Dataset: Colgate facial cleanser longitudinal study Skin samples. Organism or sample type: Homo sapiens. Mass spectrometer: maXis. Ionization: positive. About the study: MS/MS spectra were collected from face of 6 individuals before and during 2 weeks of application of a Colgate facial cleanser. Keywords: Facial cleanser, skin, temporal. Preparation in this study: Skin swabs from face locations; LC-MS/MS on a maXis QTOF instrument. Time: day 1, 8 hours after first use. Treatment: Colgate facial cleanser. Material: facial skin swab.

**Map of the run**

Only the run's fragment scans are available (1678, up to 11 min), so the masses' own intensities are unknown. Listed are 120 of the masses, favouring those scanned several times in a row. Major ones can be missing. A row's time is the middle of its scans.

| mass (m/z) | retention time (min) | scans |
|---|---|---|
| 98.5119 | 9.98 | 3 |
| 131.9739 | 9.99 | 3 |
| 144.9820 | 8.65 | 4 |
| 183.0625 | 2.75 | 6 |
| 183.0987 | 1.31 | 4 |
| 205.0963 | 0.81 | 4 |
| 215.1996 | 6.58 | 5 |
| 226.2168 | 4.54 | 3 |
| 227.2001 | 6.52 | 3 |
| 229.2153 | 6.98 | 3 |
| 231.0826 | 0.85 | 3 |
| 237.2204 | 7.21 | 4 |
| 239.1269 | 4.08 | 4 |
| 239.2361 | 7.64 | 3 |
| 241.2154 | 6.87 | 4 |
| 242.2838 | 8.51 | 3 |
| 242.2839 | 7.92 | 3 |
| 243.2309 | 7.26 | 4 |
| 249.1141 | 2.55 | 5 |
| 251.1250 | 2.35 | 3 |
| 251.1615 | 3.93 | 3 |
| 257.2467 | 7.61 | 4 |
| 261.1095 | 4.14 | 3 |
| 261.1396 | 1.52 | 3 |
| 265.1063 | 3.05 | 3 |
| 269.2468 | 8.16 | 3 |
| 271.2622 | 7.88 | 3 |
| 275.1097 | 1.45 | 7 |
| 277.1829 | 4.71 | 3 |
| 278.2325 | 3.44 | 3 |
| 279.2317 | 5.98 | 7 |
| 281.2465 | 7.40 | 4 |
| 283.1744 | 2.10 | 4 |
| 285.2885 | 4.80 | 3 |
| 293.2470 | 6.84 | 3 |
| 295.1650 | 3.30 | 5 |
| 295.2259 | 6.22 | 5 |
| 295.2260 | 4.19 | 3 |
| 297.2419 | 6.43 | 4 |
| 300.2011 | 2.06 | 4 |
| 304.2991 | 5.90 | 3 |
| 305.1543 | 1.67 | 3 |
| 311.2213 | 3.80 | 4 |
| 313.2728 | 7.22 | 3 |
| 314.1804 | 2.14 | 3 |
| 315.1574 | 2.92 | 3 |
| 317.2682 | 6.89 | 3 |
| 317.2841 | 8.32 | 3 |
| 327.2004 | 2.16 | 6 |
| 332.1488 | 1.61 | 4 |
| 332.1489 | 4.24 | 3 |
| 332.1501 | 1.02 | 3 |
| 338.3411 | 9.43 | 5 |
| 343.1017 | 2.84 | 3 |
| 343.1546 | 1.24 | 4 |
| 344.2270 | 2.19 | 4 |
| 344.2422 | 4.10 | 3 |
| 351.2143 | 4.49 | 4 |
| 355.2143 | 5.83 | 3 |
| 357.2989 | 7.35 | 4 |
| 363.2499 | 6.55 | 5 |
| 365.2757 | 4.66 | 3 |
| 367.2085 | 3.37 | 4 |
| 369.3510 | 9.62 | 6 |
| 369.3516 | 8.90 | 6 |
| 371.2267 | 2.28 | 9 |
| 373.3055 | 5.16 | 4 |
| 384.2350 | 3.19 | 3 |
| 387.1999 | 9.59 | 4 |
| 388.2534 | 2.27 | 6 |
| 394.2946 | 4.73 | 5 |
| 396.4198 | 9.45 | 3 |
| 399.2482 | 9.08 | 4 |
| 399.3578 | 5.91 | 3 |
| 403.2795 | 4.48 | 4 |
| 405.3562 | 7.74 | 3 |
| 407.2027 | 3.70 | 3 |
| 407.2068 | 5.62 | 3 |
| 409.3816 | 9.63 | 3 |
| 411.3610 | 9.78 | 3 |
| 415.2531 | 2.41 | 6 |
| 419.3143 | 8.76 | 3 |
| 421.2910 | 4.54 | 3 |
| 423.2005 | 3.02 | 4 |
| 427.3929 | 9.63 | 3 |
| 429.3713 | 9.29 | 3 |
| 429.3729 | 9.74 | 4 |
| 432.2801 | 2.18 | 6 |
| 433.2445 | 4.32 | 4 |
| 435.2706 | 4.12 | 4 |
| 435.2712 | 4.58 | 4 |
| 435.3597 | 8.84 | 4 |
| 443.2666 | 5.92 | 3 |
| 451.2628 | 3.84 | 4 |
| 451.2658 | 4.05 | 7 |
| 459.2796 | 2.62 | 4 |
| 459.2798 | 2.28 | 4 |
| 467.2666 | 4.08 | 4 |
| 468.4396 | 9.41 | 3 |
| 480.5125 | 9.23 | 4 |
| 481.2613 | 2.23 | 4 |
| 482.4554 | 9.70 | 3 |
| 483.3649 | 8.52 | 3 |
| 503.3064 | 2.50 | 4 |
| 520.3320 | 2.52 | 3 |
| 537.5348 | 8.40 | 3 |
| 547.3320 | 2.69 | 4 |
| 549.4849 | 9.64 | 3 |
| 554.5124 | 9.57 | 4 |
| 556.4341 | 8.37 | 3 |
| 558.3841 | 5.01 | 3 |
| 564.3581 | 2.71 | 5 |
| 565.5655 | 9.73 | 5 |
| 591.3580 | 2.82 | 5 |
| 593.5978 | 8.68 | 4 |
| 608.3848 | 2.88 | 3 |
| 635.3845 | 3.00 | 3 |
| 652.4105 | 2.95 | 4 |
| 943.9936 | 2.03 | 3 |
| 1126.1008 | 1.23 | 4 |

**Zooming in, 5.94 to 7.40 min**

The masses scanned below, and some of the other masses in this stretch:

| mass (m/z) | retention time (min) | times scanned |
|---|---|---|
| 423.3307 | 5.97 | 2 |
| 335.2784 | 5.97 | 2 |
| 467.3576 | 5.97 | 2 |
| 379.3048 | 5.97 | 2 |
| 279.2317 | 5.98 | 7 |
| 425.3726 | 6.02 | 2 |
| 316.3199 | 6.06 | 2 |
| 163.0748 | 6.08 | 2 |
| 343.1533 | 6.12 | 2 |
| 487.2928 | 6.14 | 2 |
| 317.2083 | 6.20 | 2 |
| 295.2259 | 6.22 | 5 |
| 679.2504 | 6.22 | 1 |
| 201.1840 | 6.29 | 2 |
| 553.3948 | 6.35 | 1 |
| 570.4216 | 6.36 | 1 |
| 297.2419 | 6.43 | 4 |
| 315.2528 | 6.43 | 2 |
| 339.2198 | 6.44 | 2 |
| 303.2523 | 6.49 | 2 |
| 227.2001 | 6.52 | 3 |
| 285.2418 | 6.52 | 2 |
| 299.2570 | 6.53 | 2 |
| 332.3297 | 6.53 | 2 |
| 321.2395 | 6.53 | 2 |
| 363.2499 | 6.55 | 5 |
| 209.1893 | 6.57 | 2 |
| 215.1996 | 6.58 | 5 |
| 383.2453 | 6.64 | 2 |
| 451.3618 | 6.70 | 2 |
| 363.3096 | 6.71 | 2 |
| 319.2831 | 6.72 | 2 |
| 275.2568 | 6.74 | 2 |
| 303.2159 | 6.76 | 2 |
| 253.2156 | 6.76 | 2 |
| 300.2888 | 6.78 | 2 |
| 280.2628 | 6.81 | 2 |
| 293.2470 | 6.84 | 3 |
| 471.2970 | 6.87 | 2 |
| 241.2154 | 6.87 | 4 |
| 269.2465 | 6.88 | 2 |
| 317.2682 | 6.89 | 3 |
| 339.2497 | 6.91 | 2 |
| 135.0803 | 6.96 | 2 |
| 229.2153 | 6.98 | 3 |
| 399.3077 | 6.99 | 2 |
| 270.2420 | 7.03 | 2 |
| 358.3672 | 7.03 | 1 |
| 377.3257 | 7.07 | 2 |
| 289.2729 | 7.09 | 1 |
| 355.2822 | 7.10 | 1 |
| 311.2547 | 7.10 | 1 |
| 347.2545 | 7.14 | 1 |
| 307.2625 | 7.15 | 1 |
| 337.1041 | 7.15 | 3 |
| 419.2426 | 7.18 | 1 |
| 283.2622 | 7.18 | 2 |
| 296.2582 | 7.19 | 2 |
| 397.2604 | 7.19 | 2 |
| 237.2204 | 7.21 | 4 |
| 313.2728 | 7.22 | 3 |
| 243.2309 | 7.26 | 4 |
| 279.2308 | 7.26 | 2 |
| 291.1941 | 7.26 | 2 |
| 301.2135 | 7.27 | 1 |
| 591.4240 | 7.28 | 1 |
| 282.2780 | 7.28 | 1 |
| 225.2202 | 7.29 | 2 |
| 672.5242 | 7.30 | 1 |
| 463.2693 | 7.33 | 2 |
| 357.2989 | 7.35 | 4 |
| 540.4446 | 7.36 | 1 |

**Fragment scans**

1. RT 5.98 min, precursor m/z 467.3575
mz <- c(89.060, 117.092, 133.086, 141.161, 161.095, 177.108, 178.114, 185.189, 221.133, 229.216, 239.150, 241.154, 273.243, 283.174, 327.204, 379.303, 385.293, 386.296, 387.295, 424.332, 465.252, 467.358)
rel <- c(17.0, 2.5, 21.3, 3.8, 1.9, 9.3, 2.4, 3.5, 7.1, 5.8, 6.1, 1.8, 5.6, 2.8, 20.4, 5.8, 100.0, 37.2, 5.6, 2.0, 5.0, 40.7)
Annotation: Likely formula C24H50O8 ([M+H]+, ion C24H51O8+). Estimated probability 0.93. Likely class: Organooxygen compounds.
Assigned peaks:
89.060 = C4H9O2+
133.086 = C6H13O3+
229.216 = C14H29O2+
239.150 = C10H23O6+
273.243 = C16H33O3+
379.303 = C20H43O6+ (loss of C4H8O2)
385.293 = C22H41O5+
467.358 = C24H51O8+ precursor
Ranked candidates for C24H50O8 [M+H]+:
CCCCCCCCCCOCCOCCOCCOCCOCCOCCOCCO: 0.48
CC(C)CCCCCCCOCCOCCOCCOCCOCCOCCOCCO: 0.05
none of these: 0.47

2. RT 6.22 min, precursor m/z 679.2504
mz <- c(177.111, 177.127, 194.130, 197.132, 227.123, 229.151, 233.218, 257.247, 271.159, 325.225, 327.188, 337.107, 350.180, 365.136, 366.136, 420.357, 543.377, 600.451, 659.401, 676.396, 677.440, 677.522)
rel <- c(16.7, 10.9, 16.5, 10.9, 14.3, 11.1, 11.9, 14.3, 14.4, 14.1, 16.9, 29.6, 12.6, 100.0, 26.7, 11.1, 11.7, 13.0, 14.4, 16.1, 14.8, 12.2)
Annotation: Tentative composition C36H35N6O8+.

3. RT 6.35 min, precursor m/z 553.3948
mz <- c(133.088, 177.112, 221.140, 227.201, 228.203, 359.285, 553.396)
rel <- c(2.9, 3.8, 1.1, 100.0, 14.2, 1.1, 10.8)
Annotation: Composition C28H57O10+; not identified further. Estimated probability 0.99.
Assigned peaks:
227.201 = C14H27O2+
553.396 = C28H57O10+ precursor

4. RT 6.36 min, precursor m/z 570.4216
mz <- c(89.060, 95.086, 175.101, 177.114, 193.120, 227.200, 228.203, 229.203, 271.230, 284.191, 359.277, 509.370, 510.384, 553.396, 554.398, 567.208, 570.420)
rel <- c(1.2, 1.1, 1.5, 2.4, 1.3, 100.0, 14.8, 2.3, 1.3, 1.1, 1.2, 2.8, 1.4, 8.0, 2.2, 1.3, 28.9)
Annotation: Likely CCCCCCCCCCCC(=O)OCCOCCOCCOCCOCCOCCOCCOCCO or a close isomer (C28H56O10, [M+NH4]+). Estimated probability 0.74. Likely class: Fatty Acyls.
Assigned peaks:
227.200 = C14H27O2+
553.396 = C28H57O10+ (loss of NH3)
570.420 = C28H60NO10+ precursor

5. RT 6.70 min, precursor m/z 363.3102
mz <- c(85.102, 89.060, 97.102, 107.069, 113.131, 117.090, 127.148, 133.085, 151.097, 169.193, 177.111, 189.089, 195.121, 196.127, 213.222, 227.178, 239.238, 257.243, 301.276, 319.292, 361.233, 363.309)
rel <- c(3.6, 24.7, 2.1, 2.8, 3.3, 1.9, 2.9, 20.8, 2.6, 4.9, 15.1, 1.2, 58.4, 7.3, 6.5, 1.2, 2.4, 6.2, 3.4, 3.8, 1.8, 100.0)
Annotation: [M+H]+ of C20H42O5. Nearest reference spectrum 3,6,9,12-Tetraoxatetracosan-1-ol, CCCCCCCCCCCCOCCOCCOCCOCCO; the fit is partial, so an isomer is as likely. Chain, branch and double-bond positions are not determined.
Assigned peaks:
151.097 = C6H15O4+
195.121 = C8H19O5+
213.222 = C14H29O+
363.309 = C20H43O5+ precursor

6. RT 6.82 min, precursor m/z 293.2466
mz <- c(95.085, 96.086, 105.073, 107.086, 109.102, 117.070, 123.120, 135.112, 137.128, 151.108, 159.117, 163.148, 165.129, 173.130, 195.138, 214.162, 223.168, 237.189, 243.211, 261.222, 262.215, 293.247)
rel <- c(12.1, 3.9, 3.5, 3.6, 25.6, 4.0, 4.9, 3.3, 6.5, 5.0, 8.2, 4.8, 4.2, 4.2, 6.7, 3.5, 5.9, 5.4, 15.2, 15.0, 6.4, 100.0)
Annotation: Composition C19H33O2+; not identified further. Estimated probability 0.99. Likely class: Fatty Acyls.
Assigned peaks:
95.085 = C7H11+
107.086 = C8H11+
109.102 = C8H13+
117.070 = C9H9+
159.117 = C12H15+
163.148 = C12H19+
195.138 = C12H19O2+ (loss of C7H14)
223.168 = C14H23O2+ (loss of C5H10)
243.211 = C18H27+
261.222 = C18H29O+ (loss of CH4O)
293.247 = C19H33O2+ precursor

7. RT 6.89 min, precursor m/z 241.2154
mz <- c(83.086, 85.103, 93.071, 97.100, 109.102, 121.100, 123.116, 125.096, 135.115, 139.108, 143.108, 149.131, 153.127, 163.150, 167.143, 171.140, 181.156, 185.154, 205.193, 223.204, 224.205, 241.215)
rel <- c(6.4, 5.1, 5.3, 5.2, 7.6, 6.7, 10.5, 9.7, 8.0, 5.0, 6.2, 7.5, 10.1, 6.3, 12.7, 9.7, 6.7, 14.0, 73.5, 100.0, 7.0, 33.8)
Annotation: Likely formula C15H28O2 ([M+H]+, ion C15H29O2+). Estimated probability 0.92.
Assigned peaks:
83.086 = C6H11+
93.071 = C7H9+
97.100 = C7H13+
109.102 = C8H13+
121.100 = C9H13+
123.116 = C9H15+
125.096 = C8H13O+
153.127 = C10H17O+ (loss of C5H12O)
167.143 = C11H19O+ (loss of C4H10O)
185.154 = C11H21O2+ (loss of C4H8)
205.193 = C15H25+ (loss of 2 H2O)
223.204 = C15H27O+ (loss of H2O)
241.215 = C15H29O2+ precursor

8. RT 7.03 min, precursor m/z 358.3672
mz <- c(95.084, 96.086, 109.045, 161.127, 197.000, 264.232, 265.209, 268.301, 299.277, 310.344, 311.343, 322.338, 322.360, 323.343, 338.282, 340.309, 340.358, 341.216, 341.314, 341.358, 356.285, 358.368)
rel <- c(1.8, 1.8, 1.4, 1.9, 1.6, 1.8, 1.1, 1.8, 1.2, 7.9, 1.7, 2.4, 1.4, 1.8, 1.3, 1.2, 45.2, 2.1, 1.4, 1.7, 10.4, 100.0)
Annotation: Composition C22H48NO2+; not identified further. Estimated probability 0.95.
Assigned peaks:
95.084 = C7H11+
268.301 = C18H38N+ (loss of C4H10O2)
310.344 = C21H44N+ (loss of CH4O2)
340.358 = C22H46NO+ (loss of H2O)
358.368 = C22H48NO2+ precursor

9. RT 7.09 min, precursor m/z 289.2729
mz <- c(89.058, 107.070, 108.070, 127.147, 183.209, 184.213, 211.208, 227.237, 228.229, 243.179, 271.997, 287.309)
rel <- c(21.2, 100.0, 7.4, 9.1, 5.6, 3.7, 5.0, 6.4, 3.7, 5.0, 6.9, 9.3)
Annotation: Likely formula C17H36O3 ([M+H]+, ion C17H37O3+). A better scan would help confirm this. Estimated probability 0.92.
Assigned peaks:
107.070 = C4H11O3+
127.147 = C9H19+
227.237 = C15H31O+ (loss of C2H6O2)
Ranked candidates for C17H36O3 [M+H]+:
2-(2-tridecoxyethoxy)ethanol, CCCCCCCCCCCCCOCCOCCO: 0.12
2-[2-(11-methyldodecoxy)ethoxy]ethanol, CC(C)CCCCCCCCCCOCCOCCO: 0.06
none of these: 0.82

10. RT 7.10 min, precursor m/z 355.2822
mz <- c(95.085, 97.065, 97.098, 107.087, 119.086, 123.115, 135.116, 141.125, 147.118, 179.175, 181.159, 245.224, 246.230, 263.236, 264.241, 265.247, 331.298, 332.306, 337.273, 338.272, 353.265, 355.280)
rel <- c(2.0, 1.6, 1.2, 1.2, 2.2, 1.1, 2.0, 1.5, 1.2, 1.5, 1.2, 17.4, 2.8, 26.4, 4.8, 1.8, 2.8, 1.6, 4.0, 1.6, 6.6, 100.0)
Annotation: Mass differences fit H2O to 337.273. Ranked ion formulas (unconfirmed): C21H39O4+, score 0.88; C19H40NaO4+, score 0.11. Top candidate: [M+H]+ of C21H38O4. Under C21H39O4+: assigned ions: 337.273 C21H37O3+, 263.236 C18H31O+, 245.224 C18H29+, 181.159 C12H21O+, 147.118 C11H15+, 135.116 C10H15+, 119.086 C9H11+, 97.065 C6H9O+, 95.085 C7H11+. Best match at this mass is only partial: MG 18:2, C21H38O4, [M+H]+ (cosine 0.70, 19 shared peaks).

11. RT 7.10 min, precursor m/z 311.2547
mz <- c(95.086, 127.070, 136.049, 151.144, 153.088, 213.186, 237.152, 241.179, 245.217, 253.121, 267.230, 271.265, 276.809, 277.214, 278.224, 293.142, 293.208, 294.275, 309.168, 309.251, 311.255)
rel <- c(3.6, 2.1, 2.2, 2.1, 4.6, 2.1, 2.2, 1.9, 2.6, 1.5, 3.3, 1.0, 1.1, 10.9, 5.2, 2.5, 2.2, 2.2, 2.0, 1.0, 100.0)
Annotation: Elutes with scan 9, and the two masses fit one molecule, C17H36O3, as [M+H]+ there and [M+Na]+ here. Without that clue: Tentative composition C19H35O3+. A better scan would help confirm this. Estimated probability 0.76.
Assigned peaks:
95.086 = C7H11+
213.186 = C13H25O2+ (loss of C6H10O)
241.179 = C14H25O3+ (loss of C5H10)
267.230 = C17H31O2+ (loss of C2H4O)
277.214 = C18H29O2+
311.255 = C19H35O3+ precursor

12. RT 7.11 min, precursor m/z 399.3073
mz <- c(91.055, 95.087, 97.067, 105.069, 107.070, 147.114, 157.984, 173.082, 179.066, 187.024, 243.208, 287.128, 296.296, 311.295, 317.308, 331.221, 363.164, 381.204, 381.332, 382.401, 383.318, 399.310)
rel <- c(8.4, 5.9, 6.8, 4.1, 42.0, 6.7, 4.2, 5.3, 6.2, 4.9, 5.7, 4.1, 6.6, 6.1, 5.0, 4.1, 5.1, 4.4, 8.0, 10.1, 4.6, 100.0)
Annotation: Likely formula C21H44O5 ([M+Na]+, ion C21H44NaO5+). This ion alone may not settle the call. Estimated probability 0.88.
Assigned peaks:
91.055 = C7H7+
95.087 = C7H11+
107.070 = C4H11O3+
243.208 = C18H27+
311.295 = C20H39O2+
399.310 = C21H44NaO5+ precursor

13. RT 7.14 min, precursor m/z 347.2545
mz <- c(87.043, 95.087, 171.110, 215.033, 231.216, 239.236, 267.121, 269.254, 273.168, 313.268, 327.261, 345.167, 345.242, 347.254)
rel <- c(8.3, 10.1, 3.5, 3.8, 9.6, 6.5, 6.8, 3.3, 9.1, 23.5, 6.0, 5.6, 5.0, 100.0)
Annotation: Composition C20H36NaO3+; not identified further. This ion alone may not settle the call.

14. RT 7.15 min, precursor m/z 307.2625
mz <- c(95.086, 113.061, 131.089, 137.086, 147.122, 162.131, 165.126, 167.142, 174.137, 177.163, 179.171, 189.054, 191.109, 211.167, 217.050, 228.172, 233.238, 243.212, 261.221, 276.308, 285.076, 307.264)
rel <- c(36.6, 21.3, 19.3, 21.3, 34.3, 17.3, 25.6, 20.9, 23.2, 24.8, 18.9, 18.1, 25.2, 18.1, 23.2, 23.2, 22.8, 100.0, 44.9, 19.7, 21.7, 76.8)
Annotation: Probably FA 18:3 ethyl ester, C20H34O2, as [M+H]+.

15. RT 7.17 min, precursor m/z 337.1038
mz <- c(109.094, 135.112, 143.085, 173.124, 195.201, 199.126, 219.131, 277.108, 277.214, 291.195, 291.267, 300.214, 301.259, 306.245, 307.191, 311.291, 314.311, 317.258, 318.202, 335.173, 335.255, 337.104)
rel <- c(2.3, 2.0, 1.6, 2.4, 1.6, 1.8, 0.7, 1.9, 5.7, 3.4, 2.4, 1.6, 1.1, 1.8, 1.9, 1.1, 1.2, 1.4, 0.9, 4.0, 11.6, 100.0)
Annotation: Composition C18H18NaO5+; not identified further. This ion alone may not settle the call.

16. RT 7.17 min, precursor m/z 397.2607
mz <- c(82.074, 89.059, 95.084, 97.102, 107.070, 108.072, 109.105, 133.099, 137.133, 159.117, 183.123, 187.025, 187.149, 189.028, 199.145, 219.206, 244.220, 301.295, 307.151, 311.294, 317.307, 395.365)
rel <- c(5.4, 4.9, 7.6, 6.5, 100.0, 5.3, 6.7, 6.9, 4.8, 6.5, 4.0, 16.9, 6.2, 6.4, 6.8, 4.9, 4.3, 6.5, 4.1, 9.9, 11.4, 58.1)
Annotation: Tentative composition C19H41O6S+. Estimated probability 0.63.
Assigned peaks:
89.059 = C4H9O2+
95.084 = C7H11+
97.102 = C7H13+
107.070 = C4H11O3+
137.133 = C10H17+
159.117 = C12H15+
187.149 = C14H19+
317.307 = C19H41O3+ (loss of SO3)
Ranked candidates for C19H40O6S [M+H]+:
CCCCCCCCCCCC(CCS(=O)(=O)O)COCCOCCO: 0.20
none of these: 0.80

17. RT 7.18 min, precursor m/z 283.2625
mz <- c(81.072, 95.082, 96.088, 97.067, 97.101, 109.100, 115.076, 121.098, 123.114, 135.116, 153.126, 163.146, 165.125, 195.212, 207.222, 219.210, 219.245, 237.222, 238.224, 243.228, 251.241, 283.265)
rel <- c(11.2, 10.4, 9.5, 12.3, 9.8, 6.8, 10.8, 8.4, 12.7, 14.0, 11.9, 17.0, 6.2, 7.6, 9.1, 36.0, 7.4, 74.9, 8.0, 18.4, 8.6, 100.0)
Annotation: A weak lead: FA 16:1 ethyl ester, C18H34O2, [M+H]+. A better scan would help confirm this. Estimated probability 0.54.
Assigned peaks:
97.101 = C7H13+
109.100 = C8H13+
115.076 = C6H11O2+
135.116 = C10H15+
153.126 = C10H17O+
219.210 = C16H27+
237.222 = C16H29O+ (loss of C2H6O)
283.265 = C18H35O2+ precursor

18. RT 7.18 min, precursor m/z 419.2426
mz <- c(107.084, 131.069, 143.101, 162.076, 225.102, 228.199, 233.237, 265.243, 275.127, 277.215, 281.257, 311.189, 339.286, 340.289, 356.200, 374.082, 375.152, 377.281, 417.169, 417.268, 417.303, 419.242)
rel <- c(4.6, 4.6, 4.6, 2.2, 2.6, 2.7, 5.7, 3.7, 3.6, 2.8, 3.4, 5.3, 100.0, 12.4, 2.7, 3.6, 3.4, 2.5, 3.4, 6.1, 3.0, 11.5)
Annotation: Tentative composition C19H40NaO6S+. A better scan would help confirm this. Estimated probability 0.72.
Assigned peaks:
131.069 = C6H11O3+
311.189 = C14H31O5S+
339.286 = C19H40NaO3+ (loss of SO3)
419.242 = C19H40NaO6S+ precursor
Ranked candidates for C19H40O6S [M+Na]+:
1,3-bis(6-methylheptoxy)propan-2-yl hydrogen sulfate, CC(C)CCCCCOCC(COCCCCCC(C)C)OS(=O)(=O)O: 0.04
1,3-bis(2-ethylhexoxy)propan-2-yl hydrogen sulfate, CCCCC(CC)COCC(COCC(CC)CCCC)OS(=O)(=O)O: 0.03
2,3-bis(2-ethylhexoxy)propyl hydrogen sulfate, CCCCC(CC)COCC(COS(=O)(=O)O)OCC(CC)CCCC: 0.03
none of these: 0.90

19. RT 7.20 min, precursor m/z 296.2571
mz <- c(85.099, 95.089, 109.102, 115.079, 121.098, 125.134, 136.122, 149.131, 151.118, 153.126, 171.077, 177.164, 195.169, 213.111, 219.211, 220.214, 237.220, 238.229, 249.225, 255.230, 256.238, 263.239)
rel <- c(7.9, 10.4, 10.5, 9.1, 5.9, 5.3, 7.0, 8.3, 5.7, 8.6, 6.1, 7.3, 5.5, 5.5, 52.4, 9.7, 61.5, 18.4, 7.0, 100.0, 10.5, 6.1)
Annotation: Tentative composition C18H34NO2+. A better scan would help confirm this. Estimated probability 0.82.
Assigned peaks:
109.102 = C8H13+
149.131 = C11H17+
153.126 = C10H17O+
177.164 = C13H21+
219.211 = C16H27+ (loss of C2H7NO2)
237.220 = C16H29O+ (loss of C2H5NO)
255.230 = C16H31O2+ (loss of C2H3N)

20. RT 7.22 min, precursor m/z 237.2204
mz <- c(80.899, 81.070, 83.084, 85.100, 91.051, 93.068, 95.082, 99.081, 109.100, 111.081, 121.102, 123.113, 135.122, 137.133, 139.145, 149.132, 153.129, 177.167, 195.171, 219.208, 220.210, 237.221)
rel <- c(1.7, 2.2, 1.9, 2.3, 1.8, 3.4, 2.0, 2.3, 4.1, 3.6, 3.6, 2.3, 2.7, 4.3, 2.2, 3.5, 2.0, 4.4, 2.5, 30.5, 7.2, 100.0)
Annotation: Composition C16H29O+; not identified further. A better scan would help confirm this.

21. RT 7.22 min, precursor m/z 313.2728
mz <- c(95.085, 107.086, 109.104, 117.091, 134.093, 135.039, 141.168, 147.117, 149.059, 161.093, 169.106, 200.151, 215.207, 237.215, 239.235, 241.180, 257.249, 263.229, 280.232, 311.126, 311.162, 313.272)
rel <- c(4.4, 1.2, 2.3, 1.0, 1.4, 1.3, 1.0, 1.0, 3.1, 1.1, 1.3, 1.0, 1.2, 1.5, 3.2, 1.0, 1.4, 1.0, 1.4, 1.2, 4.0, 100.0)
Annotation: Tentative composition C19H37O3+.

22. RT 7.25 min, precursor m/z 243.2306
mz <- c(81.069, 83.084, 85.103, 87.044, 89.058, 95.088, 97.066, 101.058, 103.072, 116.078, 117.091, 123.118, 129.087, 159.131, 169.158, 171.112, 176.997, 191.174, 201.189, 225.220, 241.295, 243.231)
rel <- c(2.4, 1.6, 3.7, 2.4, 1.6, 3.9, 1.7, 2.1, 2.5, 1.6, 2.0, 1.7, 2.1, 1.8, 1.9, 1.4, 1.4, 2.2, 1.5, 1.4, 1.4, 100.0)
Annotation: Composition C15H31O2+; not identified further.

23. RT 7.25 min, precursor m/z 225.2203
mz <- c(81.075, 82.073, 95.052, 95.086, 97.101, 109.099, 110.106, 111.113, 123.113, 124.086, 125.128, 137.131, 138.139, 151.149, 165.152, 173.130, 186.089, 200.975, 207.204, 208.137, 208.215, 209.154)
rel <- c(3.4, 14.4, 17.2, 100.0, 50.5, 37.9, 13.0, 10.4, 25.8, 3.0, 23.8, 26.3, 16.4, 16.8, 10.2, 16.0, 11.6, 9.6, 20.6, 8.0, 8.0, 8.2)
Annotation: Likely formula C15H28O ([M+H]+, ion C15H29O+). Some main peaks are unassigned, so the spectrum may be mixed.

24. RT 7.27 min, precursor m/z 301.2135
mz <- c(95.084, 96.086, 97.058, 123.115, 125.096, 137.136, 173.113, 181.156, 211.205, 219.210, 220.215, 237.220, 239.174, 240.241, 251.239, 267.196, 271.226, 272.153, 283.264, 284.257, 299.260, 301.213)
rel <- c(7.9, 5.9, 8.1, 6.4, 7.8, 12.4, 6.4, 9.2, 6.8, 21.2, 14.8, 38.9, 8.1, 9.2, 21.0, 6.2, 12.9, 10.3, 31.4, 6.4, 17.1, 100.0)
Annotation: A weak lead: FA 18:3, C18H30O2, [M+Na]+.

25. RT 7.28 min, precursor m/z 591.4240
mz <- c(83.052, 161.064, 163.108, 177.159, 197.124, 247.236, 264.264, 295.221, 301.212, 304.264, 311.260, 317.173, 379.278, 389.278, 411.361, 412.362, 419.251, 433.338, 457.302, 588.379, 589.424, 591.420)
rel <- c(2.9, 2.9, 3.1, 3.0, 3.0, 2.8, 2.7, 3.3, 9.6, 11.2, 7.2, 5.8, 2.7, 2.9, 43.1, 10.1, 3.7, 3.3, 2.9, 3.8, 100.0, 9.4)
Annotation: Tentative composition C35H59O7+. A better scan would help confirm this. Some main peaks are unassigned, so the spectrum may be mixed.

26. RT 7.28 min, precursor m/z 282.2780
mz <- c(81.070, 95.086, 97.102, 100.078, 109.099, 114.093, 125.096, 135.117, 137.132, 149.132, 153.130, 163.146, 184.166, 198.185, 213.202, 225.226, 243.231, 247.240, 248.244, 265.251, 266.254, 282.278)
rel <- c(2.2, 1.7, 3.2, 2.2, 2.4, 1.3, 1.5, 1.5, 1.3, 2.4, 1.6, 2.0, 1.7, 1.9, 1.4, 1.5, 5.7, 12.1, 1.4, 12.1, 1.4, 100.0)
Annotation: Probably FA 18:1 amide, C18H35NO, as [M+H]+. Estimated probability 0.75.
Assigned peaks:
81.070 = C6H9+
95.086 = C7H11+
97.102 = C7H13+
125.096 = C8H13O+
135.117 = C10H15+
137.132 = C10H17+
149.132 = C11H17+
198.185 = C12H24NO+ (loss of C6H12)
247.240 = C18H31+ (loss of H2O + NH3)
265.251 = C18H33O+ (loss of NH3)
282.278 = C18H36NO+ precursor

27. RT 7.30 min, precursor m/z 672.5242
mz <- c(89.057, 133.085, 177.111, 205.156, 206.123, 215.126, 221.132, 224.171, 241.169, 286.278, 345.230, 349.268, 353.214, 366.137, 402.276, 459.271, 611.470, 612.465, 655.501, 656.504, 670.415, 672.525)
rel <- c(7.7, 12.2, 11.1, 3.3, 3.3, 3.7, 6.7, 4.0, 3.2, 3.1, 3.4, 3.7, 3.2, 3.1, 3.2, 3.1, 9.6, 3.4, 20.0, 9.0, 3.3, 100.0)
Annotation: Tentative composition C34H74NO11+.

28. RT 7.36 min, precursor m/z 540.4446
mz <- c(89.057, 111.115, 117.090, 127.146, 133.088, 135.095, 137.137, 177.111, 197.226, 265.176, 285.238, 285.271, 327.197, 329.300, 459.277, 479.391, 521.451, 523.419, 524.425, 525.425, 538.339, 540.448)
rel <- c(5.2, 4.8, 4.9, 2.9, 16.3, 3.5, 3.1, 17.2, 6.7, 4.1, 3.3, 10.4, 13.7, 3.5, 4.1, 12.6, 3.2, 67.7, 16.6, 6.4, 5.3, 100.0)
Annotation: Composition C28H62NO8+; not identified further. This ion alone may not settle the call. Estimated probability 0.92.
Assigned peaks:
111.115 = C8H15+
117.090 = C6H13O2+
197.226 = C14H29+
479.391 = C26H55O7+ (loss of C2H7NO)
523.419 = C28H59O8+ (loss of NH3)
540.448 = C28H62NO8+ precursor

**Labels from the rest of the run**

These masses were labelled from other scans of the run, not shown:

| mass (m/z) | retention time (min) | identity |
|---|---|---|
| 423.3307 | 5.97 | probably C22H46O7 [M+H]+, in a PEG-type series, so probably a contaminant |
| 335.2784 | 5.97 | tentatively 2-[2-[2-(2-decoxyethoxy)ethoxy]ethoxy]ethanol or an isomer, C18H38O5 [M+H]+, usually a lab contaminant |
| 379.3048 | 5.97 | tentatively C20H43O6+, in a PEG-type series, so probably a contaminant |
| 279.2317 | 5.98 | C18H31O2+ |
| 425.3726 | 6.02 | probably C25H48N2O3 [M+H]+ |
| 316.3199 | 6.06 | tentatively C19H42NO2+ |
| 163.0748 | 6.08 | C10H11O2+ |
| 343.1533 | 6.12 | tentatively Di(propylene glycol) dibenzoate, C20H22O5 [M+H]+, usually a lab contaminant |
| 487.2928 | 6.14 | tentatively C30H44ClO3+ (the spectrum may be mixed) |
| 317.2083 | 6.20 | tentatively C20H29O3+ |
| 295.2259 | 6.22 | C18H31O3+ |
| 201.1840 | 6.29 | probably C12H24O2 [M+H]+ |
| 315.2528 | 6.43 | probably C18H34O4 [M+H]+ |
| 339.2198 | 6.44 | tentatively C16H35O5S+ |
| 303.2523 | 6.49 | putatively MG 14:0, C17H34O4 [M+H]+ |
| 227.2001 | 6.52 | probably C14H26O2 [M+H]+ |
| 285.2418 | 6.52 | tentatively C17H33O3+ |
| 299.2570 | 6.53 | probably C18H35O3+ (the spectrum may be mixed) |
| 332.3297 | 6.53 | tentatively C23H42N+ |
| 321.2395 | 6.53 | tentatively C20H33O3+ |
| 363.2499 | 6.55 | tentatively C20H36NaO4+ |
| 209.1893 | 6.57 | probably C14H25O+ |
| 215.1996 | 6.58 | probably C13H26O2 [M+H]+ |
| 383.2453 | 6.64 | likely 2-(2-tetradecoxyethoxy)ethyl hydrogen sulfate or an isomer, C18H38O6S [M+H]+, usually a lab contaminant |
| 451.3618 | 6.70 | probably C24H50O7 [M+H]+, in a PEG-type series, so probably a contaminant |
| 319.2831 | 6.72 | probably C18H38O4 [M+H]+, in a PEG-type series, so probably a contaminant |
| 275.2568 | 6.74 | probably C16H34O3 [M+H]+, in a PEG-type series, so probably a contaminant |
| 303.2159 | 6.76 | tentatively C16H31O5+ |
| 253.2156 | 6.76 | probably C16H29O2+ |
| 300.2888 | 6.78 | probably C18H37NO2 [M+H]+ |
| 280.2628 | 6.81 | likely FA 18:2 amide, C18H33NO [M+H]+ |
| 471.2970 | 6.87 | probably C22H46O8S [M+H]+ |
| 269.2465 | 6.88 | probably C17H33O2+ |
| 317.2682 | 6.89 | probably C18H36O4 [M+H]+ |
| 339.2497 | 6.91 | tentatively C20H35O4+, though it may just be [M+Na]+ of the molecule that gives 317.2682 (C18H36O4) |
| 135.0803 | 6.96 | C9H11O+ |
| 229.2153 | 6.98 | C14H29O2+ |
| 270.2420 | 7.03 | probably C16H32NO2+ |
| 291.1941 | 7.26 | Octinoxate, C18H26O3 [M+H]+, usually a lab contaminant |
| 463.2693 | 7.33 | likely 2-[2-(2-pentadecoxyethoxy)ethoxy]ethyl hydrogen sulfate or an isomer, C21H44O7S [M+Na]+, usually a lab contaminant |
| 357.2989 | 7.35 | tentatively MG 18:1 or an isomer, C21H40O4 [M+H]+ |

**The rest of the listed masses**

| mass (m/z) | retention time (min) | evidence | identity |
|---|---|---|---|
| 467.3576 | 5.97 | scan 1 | probably C24H50O8 [M+H]+, in a PEG-type series, so probably a contaminant |
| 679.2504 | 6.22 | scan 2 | tentatively C36H35N6O8+ |
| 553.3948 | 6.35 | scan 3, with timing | probably [M+H]+ of the molecule that gives 570.4216 (likely CCCCCCCCCCCC(=O)OCCOCCOCCOCCOCCOCCOCCOCCO or an isomer), usually a lab contaminant |
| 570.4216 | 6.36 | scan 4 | likely CCCCCCCCCCCC(=O)OCCOCCOCCOCCOCCOCCOCCOCCO or an isomer, C28H56O10 [M+NH4]+, usually a lab contaminant |
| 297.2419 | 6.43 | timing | probably [M+H-H2O]+ of the molecule that gives 315.2528 (C18H34O4) |
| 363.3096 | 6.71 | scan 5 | tentatively 3,6,9,12-Tetraoxatetracosan-1-ol or an isomer, C20H42O5 [M+H]+, usually a lab contaminant |
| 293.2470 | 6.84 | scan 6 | C19H33O2+ |
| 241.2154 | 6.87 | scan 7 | probably C15H28O2 [M+H]+ |
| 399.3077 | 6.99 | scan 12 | probably C21H44O5 [M+Na]+ |
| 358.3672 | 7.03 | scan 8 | C22H48NO2+ |
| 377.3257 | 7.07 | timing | probably [M+H]+ of the molecule that gives 399.3077 (C21H44O5) |
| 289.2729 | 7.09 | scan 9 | probably C17H36O3 [M+H]+ |
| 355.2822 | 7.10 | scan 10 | unassigned |
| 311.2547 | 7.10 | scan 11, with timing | tentatively C19H35O3+, though it may just be [M+Na]+ of the molecule that gives 289.2729 (C17H36O3) |
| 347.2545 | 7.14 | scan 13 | probably C20H36NaO3+ |
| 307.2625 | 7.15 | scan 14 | likely FA 18:3 ethyl ester, C20H34O2 [M+H]+ |
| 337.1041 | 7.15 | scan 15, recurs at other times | probably C18H18NaO5+ (perhaps background, or a peak's tail) |
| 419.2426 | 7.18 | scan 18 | tentatively C19H40NaO6S+ |
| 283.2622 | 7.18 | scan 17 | tentatively FA 16:1 ethyl ester, C18H34O2 [M+H]+ |
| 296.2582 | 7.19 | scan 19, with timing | probably [M+NH4]+ of the molecule that gives 301.2135 (tentatively FA 18:3) |
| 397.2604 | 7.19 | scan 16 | tentatively C19H41O6S+ |
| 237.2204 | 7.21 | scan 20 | probably C16H29O+ |
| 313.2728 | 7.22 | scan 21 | tentatively C19H37O3+ |
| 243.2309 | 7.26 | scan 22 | probably C15H31O2+ |
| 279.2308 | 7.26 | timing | probably [M+H]+ of the molecule that gives 301.2135 (tentatively FA 18:3) |
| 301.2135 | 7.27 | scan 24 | tentatively FA 18:3, C18H30O2 [M+Na]+ |
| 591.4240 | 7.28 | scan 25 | tentatively C35H59O7+ (the spectrum may be mixed) |
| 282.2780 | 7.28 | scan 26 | likely FA 18:1 amide, C18H35NO [M+H]+, usually a lab contaminant |
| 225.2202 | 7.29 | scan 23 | probably C15H28O [M+H]+ (the spectrum may be mixed) |
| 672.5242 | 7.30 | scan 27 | tentatively C34H74NO11+ |
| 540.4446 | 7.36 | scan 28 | probably C28H62NO8+ |

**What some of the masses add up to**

- At 6.36 min, 2 masses probably come from one molecule, likely CCCCCCCCCCCC(=O)OCCOCCOCCOCCOCCOCCOCCOCCO or an isomer (C28H56O10), usually a lab contaminant: 570.4216 [M+NH4]+ and 553.3948 [M+H]+.
- At 6.43 min, 2 masses probably come from one molecule, C18H34O4: 315.2528 [M+H]+ and 297.2419 [M+H-H2O]+.
- At 6.99 min, 2 masses probably come from one molecule, C21H44O5: 399.3077 [M+Na]+ and 377.3257 [M+H]+.
- At 7.27 min, 3 masses probably come from one molecule, tentatively FA 18:3 (C18H30O2): 301.2135 [M+Na]+, 279.2308 [M+H]+ and 296.2582 [M+NH4]+.